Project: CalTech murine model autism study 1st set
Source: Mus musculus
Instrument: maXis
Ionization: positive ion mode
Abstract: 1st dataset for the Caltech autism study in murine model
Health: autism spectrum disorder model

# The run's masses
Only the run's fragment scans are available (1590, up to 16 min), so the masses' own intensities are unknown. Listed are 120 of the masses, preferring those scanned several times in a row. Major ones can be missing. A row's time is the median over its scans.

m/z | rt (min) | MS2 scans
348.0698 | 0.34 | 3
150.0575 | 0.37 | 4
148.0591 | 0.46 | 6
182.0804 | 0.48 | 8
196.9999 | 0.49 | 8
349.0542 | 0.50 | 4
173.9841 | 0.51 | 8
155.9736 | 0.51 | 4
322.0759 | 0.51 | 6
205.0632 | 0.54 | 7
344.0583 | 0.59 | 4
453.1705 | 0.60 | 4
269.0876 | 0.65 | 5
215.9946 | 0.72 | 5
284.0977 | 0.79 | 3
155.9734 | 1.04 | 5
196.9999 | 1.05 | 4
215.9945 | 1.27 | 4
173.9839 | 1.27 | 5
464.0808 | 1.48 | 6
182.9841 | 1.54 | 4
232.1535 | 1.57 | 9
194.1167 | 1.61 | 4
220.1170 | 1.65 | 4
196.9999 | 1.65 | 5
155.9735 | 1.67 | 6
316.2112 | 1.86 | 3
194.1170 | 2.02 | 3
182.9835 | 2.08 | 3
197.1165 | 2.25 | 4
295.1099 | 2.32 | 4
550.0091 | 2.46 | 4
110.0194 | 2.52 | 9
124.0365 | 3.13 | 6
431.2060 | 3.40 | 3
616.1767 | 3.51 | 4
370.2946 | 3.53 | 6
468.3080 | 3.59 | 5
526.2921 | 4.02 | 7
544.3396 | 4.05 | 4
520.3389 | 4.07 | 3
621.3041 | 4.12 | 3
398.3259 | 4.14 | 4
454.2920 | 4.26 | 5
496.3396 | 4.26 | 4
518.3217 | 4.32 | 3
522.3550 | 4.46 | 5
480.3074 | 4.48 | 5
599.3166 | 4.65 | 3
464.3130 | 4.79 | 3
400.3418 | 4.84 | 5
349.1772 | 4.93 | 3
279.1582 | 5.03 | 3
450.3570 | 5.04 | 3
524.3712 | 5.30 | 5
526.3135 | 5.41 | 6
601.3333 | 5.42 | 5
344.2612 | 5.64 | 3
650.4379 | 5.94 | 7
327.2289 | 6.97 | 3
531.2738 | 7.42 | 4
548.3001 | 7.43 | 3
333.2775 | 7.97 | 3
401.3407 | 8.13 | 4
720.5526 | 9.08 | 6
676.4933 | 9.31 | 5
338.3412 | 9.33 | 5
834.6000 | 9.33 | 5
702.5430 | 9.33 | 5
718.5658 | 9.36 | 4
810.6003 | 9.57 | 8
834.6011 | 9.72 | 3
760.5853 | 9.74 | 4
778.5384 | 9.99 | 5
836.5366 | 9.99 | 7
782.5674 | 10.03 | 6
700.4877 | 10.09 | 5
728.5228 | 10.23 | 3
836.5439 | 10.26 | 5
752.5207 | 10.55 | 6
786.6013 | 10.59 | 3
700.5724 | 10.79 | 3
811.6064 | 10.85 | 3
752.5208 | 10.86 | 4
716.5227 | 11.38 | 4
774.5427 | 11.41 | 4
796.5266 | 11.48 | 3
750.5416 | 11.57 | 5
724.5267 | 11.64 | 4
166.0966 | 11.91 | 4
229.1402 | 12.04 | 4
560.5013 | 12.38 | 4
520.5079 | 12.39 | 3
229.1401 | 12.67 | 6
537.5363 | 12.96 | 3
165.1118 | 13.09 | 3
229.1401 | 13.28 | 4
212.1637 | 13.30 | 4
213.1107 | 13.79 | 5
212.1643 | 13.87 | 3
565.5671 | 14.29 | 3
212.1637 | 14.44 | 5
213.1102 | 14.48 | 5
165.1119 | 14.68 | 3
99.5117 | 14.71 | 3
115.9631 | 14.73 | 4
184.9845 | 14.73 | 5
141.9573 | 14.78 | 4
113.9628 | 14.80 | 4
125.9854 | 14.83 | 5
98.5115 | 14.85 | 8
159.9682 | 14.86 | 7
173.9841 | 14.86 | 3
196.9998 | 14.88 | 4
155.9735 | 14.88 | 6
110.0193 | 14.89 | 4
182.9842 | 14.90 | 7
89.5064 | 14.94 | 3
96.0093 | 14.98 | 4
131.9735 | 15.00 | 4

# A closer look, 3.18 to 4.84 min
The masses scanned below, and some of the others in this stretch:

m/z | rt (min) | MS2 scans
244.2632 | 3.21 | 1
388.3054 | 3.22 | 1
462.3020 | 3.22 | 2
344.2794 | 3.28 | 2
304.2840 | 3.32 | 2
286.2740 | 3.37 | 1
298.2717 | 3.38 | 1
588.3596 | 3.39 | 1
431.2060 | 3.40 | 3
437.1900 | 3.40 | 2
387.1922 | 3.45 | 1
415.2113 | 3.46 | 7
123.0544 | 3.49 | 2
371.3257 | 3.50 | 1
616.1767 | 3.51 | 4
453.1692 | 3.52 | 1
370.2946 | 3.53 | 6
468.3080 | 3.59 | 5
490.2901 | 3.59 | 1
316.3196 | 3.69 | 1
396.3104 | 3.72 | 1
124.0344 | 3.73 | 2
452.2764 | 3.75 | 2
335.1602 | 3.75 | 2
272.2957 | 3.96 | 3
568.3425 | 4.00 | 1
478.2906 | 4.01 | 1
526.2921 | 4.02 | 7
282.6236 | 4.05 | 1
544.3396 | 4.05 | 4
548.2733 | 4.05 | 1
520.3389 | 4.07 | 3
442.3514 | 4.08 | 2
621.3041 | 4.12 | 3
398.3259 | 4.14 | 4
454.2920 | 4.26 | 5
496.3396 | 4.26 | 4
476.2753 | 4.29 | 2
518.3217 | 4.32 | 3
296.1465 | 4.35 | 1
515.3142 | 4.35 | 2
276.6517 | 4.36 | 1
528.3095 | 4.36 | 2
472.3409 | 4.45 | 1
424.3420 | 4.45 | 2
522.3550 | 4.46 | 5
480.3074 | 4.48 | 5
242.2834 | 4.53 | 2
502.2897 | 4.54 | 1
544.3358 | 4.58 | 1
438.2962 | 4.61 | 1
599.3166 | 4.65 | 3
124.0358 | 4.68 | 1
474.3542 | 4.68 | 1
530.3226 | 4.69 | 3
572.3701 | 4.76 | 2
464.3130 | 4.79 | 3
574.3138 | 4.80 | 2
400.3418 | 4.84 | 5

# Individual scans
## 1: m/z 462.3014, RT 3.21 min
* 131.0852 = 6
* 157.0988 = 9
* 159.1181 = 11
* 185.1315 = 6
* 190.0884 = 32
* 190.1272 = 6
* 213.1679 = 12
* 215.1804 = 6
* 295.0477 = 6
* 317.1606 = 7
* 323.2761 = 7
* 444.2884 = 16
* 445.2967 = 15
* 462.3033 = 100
Ion formula probably C27H44NO3S+. This scan alone may not settle the call.

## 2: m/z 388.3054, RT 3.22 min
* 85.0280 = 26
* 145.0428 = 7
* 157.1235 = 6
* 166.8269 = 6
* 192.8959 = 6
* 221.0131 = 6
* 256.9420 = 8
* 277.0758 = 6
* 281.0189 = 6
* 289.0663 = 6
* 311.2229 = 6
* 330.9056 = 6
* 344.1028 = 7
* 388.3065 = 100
Ion formula probably C21H42NO5+.

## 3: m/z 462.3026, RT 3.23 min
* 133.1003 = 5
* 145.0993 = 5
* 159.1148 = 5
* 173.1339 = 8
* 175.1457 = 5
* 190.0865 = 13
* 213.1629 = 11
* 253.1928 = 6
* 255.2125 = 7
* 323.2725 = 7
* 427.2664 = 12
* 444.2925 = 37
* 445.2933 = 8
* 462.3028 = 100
Ion formula probably C27H44NO3S+.
Peak formulas, by exact mass:
- 133.1003 C10H13+
- 173.1339 C10H21S+
- 190.0865 C11H12NO2+
- 213.1629 C16H21+
- 253.1928 C19H25+
- 255.2125 C16H31S+
- 323.2725 C24H35+
- 427.2664 C27H39O2S+ loss of H2O + NH3
- 444.2925 C27H42NO2S+ loss of H2O
- 462.3028 precursor

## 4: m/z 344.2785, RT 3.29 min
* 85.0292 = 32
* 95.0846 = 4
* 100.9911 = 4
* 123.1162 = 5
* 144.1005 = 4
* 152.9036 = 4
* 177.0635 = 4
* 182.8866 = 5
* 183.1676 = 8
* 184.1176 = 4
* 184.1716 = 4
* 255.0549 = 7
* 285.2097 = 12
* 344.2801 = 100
The ion is C19H38NO4+.

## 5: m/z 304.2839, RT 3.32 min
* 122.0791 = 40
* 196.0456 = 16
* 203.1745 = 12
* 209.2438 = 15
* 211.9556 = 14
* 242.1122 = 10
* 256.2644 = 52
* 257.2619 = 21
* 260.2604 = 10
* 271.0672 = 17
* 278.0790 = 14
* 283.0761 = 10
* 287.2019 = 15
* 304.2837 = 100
Ion formula probably C17H38NO3+. Some main peaks are unassigned, so the spectrum may be mixed.

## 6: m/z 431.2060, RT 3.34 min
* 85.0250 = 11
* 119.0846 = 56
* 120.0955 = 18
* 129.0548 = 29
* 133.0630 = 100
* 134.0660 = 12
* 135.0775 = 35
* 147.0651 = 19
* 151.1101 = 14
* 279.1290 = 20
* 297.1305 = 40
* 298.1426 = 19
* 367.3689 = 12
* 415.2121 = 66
The ion is C24H31O7+. Some main peaks are unassigned, so the spectrum may be mixed.

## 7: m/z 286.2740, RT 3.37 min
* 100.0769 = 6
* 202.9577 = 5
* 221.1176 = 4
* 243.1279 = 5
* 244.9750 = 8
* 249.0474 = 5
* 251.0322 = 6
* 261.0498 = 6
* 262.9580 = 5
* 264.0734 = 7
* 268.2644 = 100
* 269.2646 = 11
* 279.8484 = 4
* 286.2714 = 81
The ion is C17H36NO2+. This scan alone may not settle the call.

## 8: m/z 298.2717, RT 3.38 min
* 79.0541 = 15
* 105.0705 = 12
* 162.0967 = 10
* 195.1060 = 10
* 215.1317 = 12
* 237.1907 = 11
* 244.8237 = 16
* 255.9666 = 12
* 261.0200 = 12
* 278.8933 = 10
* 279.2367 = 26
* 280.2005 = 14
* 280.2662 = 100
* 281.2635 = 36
The ion is C18H36NO2+. This scan alone may not settle the call. Some main peaks are unassigned, so the spectrum may be mixed.

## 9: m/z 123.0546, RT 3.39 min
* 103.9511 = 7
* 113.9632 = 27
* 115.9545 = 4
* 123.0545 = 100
Ion formula probably C6H7N2O+.

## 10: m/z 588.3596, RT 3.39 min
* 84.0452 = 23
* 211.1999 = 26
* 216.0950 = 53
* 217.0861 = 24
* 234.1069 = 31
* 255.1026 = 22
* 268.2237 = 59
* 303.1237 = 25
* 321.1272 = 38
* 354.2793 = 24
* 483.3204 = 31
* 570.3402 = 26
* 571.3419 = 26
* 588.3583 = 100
Ion formula probably C27H50N5O9+. This scan alone may not settle the call.

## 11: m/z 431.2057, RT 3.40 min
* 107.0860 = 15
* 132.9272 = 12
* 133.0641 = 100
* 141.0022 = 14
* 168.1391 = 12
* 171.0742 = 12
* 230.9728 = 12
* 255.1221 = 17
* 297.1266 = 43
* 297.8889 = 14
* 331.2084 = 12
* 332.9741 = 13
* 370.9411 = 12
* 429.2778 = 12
Ion formula probably C24H31O7+.
Peak formulas, by exact mass:
- 107.0860 C8H11+
- 133.0641 C9H9O+
- 255.1221 C13H19O5+
- 297.1266 C22H17O+

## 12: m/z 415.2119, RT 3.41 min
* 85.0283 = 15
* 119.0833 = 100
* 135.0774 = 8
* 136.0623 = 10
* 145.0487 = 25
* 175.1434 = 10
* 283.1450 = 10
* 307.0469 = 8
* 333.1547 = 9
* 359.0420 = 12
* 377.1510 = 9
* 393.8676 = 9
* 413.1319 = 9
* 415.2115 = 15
Ion formula probably C24H31O6+.

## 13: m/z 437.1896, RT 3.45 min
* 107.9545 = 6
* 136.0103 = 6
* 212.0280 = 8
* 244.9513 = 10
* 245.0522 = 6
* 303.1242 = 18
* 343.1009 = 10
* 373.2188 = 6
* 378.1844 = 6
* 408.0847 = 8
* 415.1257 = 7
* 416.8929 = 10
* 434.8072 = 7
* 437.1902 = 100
Ion formula probably C24H30NaO6+. Another ion of the same compound would help confirm this.

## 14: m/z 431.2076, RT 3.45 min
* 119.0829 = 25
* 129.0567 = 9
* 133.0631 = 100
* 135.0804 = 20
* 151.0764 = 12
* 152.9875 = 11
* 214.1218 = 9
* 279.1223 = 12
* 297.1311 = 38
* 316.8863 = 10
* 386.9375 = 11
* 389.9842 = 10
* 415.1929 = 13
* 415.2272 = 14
Ion formula probably C24H31O7+. This scan alone may not settle the call.
Peak formulas, by exact mass:
- 133.0631 C9H9O+
- 135.0804 C9H11O+
- 279.1223 C15H19O5+
- 297.1311 C15H21O6+

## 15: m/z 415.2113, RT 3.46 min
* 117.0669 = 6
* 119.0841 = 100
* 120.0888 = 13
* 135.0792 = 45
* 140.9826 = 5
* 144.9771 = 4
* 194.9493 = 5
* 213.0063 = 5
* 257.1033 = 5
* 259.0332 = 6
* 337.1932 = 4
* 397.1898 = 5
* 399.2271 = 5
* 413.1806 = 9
Ion C24H31O6+, likely [M+H]+ of C24H30O6; structure open.
Peak formulas, by exact mass:
- 119.0841 C9H11+
- 135.0792 C9H11O+
- 144.9771 C4HO6+

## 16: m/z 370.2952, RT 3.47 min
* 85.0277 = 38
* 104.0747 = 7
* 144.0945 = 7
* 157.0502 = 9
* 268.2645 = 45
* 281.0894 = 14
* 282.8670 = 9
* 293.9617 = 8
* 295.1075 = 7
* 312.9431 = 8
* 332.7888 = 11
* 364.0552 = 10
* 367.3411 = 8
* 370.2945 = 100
Ion formula probably C21H40NO4+.

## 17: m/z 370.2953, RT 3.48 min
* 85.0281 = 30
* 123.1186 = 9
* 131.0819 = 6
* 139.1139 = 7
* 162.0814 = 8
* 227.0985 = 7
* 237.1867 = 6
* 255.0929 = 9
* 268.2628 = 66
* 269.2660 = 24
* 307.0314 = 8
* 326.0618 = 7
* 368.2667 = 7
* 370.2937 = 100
Ion formula probably C21H40NO4+.
Peak formulas, by exact mass:
- 85.0281 C4H5O2+
- 268.2628 C17H34NO+
- 370.2937 precursor

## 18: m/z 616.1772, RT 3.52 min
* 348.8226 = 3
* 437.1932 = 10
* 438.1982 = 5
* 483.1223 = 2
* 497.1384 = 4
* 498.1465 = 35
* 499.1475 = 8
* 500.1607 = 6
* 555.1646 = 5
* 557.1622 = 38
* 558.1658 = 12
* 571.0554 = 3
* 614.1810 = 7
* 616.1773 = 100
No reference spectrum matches. Ranked ion formulas (unconfirmed): C19H40NO17P2+, score 0.09.

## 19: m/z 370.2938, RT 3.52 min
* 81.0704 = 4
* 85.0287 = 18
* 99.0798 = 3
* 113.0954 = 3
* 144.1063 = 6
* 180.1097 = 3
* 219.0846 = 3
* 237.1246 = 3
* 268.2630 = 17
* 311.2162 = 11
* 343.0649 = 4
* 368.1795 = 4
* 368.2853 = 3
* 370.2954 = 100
Ion formula probably C21H40NO4+.
Peak formulas, by exact mass:
- 81.0704 C6H9+
- 85.0287 C4H5O2+
- 99.0798 C6H11O+
- 113.0954 C7H13O+
- 268.2630 C17H34NO+
- 370.2954 precursor

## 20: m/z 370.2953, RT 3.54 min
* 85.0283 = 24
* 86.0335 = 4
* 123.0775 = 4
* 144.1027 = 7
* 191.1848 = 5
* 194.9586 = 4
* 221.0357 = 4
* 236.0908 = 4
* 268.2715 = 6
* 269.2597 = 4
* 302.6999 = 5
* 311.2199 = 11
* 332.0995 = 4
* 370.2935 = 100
The ion is C21H40NO4+.

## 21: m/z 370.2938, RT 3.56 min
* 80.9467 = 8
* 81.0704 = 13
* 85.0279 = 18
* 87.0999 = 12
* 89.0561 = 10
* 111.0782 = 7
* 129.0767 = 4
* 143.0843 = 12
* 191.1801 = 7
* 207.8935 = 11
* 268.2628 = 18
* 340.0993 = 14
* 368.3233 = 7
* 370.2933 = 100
Ion formula probably C21H40NO4+.

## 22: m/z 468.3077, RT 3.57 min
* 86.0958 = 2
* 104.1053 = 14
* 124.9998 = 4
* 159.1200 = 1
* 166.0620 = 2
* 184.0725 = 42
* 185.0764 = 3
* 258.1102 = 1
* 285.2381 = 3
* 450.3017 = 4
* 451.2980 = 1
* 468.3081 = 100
Level 3: LPC 14:0 | C22H46NO7P | [M+H]+.
Peak formulas, by exact mass:
- 86.0958 C5H12N+
- 124.9998 C2H6O4P+
- 184.0725 C5H15NO4P+
- 468.3081 precursor

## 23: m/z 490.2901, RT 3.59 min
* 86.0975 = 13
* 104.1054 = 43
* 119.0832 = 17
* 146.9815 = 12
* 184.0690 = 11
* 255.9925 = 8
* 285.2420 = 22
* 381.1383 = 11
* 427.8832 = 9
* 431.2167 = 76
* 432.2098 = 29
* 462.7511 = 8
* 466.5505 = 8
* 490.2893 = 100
Appears at about the same time as scan 22, and the two masses fit one molecule, C22H46NO7P, as [M+H]+ there and [M+Na]+ here. A weak lead: LPC 14:0, C22H46NO7P, [M+Na]+.
Peak formulas, by exact mass:
- 146.9815 C2H5NaO4P+
- 285.2420 C17H33O3+
- 431.2167 C19H37NaO7P+ loss of C3H9N
- 432.2098 C18H36NNaO7P+ loss of C4H10
- 490.2893 precursor

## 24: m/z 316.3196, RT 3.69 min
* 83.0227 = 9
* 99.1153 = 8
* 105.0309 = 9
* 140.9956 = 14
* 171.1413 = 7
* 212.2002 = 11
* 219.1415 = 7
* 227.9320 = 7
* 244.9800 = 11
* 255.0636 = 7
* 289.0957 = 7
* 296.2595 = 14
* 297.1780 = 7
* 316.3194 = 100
Ion formula probably C19H42NO2+. This scan alone may not settle the call.

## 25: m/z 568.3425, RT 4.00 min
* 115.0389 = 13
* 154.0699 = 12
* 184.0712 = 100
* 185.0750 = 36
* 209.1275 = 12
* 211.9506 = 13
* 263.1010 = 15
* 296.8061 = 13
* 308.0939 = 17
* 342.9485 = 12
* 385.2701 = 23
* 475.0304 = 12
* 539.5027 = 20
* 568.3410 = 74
Ion formula probably C30H51NO7P+. This scan alone may not settle the call.

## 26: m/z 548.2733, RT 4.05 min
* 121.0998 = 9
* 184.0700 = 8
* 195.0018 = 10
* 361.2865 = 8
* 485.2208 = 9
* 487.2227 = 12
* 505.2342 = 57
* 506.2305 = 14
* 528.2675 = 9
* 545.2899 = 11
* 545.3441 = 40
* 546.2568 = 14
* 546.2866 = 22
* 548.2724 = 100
Ion formula probably C27H44NNaO7P+. Another ion of the same compound would help confirm this.

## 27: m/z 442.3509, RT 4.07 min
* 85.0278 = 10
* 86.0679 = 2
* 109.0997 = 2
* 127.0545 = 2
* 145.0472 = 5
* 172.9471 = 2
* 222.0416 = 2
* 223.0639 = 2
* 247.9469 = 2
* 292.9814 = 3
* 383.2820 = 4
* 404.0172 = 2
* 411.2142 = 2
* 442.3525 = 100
Ion formula probably C25H48NO5+. This scan alone may not settle the call.

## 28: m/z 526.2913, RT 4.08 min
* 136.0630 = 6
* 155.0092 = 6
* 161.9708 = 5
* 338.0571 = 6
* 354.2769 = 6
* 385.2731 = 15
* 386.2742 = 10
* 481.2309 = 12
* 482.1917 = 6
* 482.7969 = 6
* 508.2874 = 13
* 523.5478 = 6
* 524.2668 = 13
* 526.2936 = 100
Level 3: LPE 22:6 | C27H44NO7P | [M+H]+.
Peak formulas, by exact mass:
- 155.0092 C3H8O5P+
- 161.9708 C4H3O5P+•
- 385.2731 C25H37O3+
- 481.2309 C25H38O7P+ loss of C2H7N
- 526.2936 precursor

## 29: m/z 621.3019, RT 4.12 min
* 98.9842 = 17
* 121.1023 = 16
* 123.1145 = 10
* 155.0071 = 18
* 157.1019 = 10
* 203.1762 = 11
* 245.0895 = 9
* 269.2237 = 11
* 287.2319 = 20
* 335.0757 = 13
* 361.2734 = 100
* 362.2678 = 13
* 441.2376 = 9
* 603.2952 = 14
A weak lead: LPI 20:4, C29H49O12P, [M+H]+. This scan alone may not settle the call.
Peak formulas, by exact mass:
- 98.9842 H4O4P+
- 269.2237 C20H29+
- 335.0757 C16H15O8+
- 361.2734 C23H37O3+
- 441.2376 C23H38O6P+

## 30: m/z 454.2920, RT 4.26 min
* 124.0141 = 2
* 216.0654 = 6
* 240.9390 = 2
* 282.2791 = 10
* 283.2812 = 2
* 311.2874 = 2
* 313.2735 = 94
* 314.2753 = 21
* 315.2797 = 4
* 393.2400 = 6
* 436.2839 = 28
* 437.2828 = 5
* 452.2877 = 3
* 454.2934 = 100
[M+H]+ of LPE 16:0, C21H44NO7P (rule-based lipid annotation).
Peak formulas, by exact mass:
- 282.2791 C18H36NO+
- 313.2735 C19H37O3+
- 393.2400 C19H38O6P+ loss of C2H7NO

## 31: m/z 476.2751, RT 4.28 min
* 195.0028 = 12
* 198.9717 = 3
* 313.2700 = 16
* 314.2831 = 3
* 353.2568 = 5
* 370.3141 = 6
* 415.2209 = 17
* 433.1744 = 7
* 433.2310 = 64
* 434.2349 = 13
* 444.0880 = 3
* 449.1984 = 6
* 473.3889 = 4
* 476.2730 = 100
Comes out with scan 30, and the two masses fit one molecule, C21H44NO7P, as [M+H]+ there and [M+Na]+ here. Probably LPE 16:0, C21H44NO7P, as [M+Na]+.
Peak formulas, by exact mass:
- 195.0028 C3H9NaO6P+
- 415.2209 C19H37NaO6P+ loss of C2H7NO
- 433.2310 C19H39NaO7P+ loss of C2H5N
- 476.2730 precursor

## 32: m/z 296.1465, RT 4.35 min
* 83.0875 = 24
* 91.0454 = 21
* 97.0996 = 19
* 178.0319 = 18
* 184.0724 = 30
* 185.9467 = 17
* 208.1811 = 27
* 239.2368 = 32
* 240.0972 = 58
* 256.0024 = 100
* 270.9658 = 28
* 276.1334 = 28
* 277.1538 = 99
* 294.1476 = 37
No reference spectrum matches. No formula scored well.

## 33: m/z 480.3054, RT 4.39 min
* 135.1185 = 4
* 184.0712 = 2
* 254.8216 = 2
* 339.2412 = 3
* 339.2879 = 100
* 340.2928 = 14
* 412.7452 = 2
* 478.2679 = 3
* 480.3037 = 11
Level 3: LPE 18:1 | C23H46NO7P | [M+H]+.
Peak formulas, by exact mass:
- 339.2879 C21H39O3+
- 480.3037 precursor

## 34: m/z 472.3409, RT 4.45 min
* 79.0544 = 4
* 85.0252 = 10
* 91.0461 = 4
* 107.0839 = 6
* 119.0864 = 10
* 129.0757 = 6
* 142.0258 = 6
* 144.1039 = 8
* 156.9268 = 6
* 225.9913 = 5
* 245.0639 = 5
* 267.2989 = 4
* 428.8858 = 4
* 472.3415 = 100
Ion formula probably C29H46NO4+.

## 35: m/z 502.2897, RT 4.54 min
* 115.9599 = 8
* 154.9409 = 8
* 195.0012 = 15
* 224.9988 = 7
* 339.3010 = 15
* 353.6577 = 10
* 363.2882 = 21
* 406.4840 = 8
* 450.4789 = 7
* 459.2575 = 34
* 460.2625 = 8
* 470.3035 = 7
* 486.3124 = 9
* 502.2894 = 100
Elutes with scan 33, and together they fit one molecule, C23H46NO7P, as [M+H]+ there and [M+Na]+ here. So this ion is probably C23H46NNaO7P+.

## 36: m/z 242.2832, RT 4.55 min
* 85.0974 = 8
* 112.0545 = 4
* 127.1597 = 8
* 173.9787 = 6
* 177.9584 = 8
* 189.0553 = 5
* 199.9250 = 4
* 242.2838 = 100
Ion formula probably C16H36N+.

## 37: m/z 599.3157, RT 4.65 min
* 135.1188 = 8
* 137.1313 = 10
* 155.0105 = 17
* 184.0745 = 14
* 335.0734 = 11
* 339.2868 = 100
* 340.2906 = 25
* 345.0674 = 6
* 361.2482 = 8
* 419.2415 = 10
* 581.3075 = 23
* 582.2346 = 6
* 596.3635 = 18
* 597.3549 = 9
Probably LPI 18:1, C27H51O12P, as [M+H]+.
Peak formulas, by exact mass:
- 137.1313 C10H17+
- 155.0105 C3H8O5P+
- 335.0734 C9H20O11P+
- 339.2868 C21H39O3+
- 361.2482 C19H38O4P+
- 419.2415 C24H35O6+
- 581.3075 C27H50O11P+ loss of H2O

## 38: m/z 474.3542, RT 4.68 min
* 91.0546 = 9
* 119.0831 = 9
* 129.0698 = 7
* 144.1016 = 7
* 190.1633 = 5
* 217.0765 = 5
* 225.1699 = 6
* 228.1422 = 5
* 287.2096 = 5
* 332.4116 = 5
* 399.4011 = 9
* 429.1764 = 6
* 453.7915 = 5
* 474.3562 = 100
Ion formula probably C29H48NO4+. This scan alone may not settle the call.

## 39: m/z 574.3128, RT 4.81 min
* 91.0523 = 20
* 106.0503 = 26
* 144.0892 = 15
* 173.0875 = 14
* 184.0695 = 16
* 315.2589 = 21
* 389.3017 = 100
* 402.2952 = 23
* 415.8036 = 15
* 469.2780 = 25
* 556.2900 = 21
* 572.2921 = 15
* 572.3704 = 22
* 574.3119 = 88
Ion formula probably C28H49NO9P+.

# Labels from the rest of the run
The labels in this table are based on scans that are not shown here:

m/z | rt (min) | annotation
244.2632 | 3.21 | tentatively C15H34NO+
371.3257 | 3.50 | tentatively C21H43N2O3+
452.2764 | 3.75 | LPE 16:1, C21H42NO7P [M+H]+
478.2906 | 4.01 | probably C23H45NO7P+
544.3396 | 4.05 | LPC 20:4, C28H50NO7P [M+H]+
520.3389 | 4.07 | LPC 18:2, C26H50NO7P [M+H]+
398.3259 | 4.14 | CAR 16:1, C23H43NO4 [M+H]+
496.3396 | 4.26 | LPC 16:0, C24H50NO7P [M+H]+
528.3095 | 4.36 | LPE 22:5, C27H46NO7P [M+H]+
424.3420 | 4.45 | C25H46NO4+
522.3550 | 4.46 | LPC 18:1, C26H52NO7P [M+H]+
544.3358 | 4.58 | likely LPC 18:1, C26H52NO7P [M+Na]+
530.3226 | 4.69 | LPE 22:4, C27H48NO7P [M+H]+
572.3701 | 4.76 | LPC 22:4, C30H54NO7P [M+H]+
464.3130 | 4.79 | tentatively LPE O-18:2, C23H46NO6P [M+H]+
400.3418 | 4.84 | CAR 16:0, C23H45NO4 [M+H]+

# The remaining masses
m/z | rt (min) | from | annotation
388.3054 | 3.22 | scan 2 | tentatively C21H42NO5+
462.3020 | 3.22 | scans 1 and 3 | tentatively C27H44NO3S+
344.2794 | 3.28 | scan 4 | probably C19H38NO4+
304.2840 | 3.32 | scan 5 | tentatively C17H38NO3+ (the spectrum may be mixed)
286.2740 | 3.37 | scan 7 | probably C17H36NO2+
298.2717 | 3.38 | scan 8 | probably C18H36NO2+ (the spectrum may be mixed)
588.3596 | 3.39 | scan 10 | tentatively C27H50N5O9+
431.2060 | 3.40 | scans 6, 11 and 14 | probably C24H31O7+ (the spectrum may be mixed)
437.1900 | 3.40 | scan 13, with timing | probably [M+Na]+ of the molecule that gives 415.2113 (C24H30O6)
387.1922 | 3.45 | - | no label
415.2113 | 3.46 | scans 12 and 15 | probably C24H30O6 [M+H]+
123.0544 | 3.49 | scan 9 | tentatively C6H7N2O+
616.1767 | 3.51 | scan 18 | no label
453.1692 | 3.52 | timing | probably [M+K]+ of the molecule that gives 415.2113 (C24H30O6)
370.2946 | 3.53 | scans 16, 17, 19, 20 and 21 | tentatively C21H40NO4+
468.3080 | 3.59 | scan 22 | LPC 14:0, C22H46NO7P [M+H]+
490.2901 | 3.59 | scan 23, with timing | probably [M+Na]+ of the molecule that gives 468.3080 (LPC 14:0)
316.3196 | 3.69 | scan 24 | tentatively C19H42NO2+
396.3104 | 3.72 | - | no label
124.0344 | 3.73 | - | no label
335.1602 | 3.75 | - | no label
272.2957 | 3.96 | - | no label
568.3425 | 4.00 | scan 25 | tentatively C30H51NO7P+
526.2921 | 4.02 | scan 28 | LPE 22:6, C27H44NO7P [M+H]+
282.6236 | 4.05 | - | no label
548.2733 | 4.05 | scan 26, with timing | probably [M+Na]+ of the molecule that gives 526.2921 (LPE 22:6)
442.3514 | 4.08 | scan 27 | tentatively C25H48NO5+
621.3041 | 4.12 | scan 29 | tentatively LPI 20:4, C29H49O12P [M+H]+
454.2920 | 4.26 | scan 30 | LPE 16:0, C21H44NO7P [M+H]+
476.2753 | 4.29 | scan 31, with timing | probably [M+Na]+ of the molecule that gives 454.2920 (LPE 16:0)
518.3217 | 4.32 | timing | probably [M+Na]+ of the molecule that gives 496.3396 (LPC 16:0)
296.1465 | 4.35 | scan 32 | no label
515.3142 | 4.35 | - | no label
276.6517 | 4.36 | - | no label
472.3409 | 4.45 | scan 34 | tentatively C29H46NO4+
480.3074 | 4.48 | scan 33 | LPE 18:1, C23H46NO7P [M+H]+
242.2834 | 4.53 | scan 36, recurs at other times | tentatively C16H36N+ (perhaps background, or a peak's tail)
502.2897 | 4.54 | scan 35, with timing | probably [M+Na]+ of the molecule that gives 480.3074 (LPE 18:1)
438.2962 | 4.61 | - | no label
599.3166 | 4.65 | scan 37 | likely LPI 18:1, C27H51O12P [M+H]+
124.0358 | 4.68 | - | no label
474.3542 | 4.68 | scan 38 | tentatively C29H48NO4+
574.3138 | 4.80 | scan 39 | tentatively C28H49NO9P+

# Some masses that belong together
- At 3.46 min, 3 masses probably come from one molecule, C24H30O6: 415.2113 [M+H]+, 437.1900 [M+Na]+ and 453.1692 [M+K]+.
- At 3.59 min, 2 masses probably come from one molecule, LPC 14:0 (C22H46NO7P): 468.3080 [M+H]+ and 490.2901 [M+Na]+.
- At 4.02 min, 2 masses probably come from one molecule, LPE 22:6 (C27H44NO7P): 526.2921 [M+H]+ and 548.2733 [M+Na]+.
- At 4.26 min, 2 masses probably come from one molecule, LPE 16:0 (C21H44NO7P): 454.2920 [M+H]+ and 476.2753 [M+Na]+.
- At 4.26 min, 2 masses probably come from one molecule, LPC 16:0 (C24H50NO7P): 496.3396 [M+H]+ and 518.3217 [M+Na]+.
- At 4.48 min, 2 masses probably come from one molecule, LPE 18:1 (C23H46NO7P): 480.3074 [M+H]+ and 502.2897 [M+Na]+.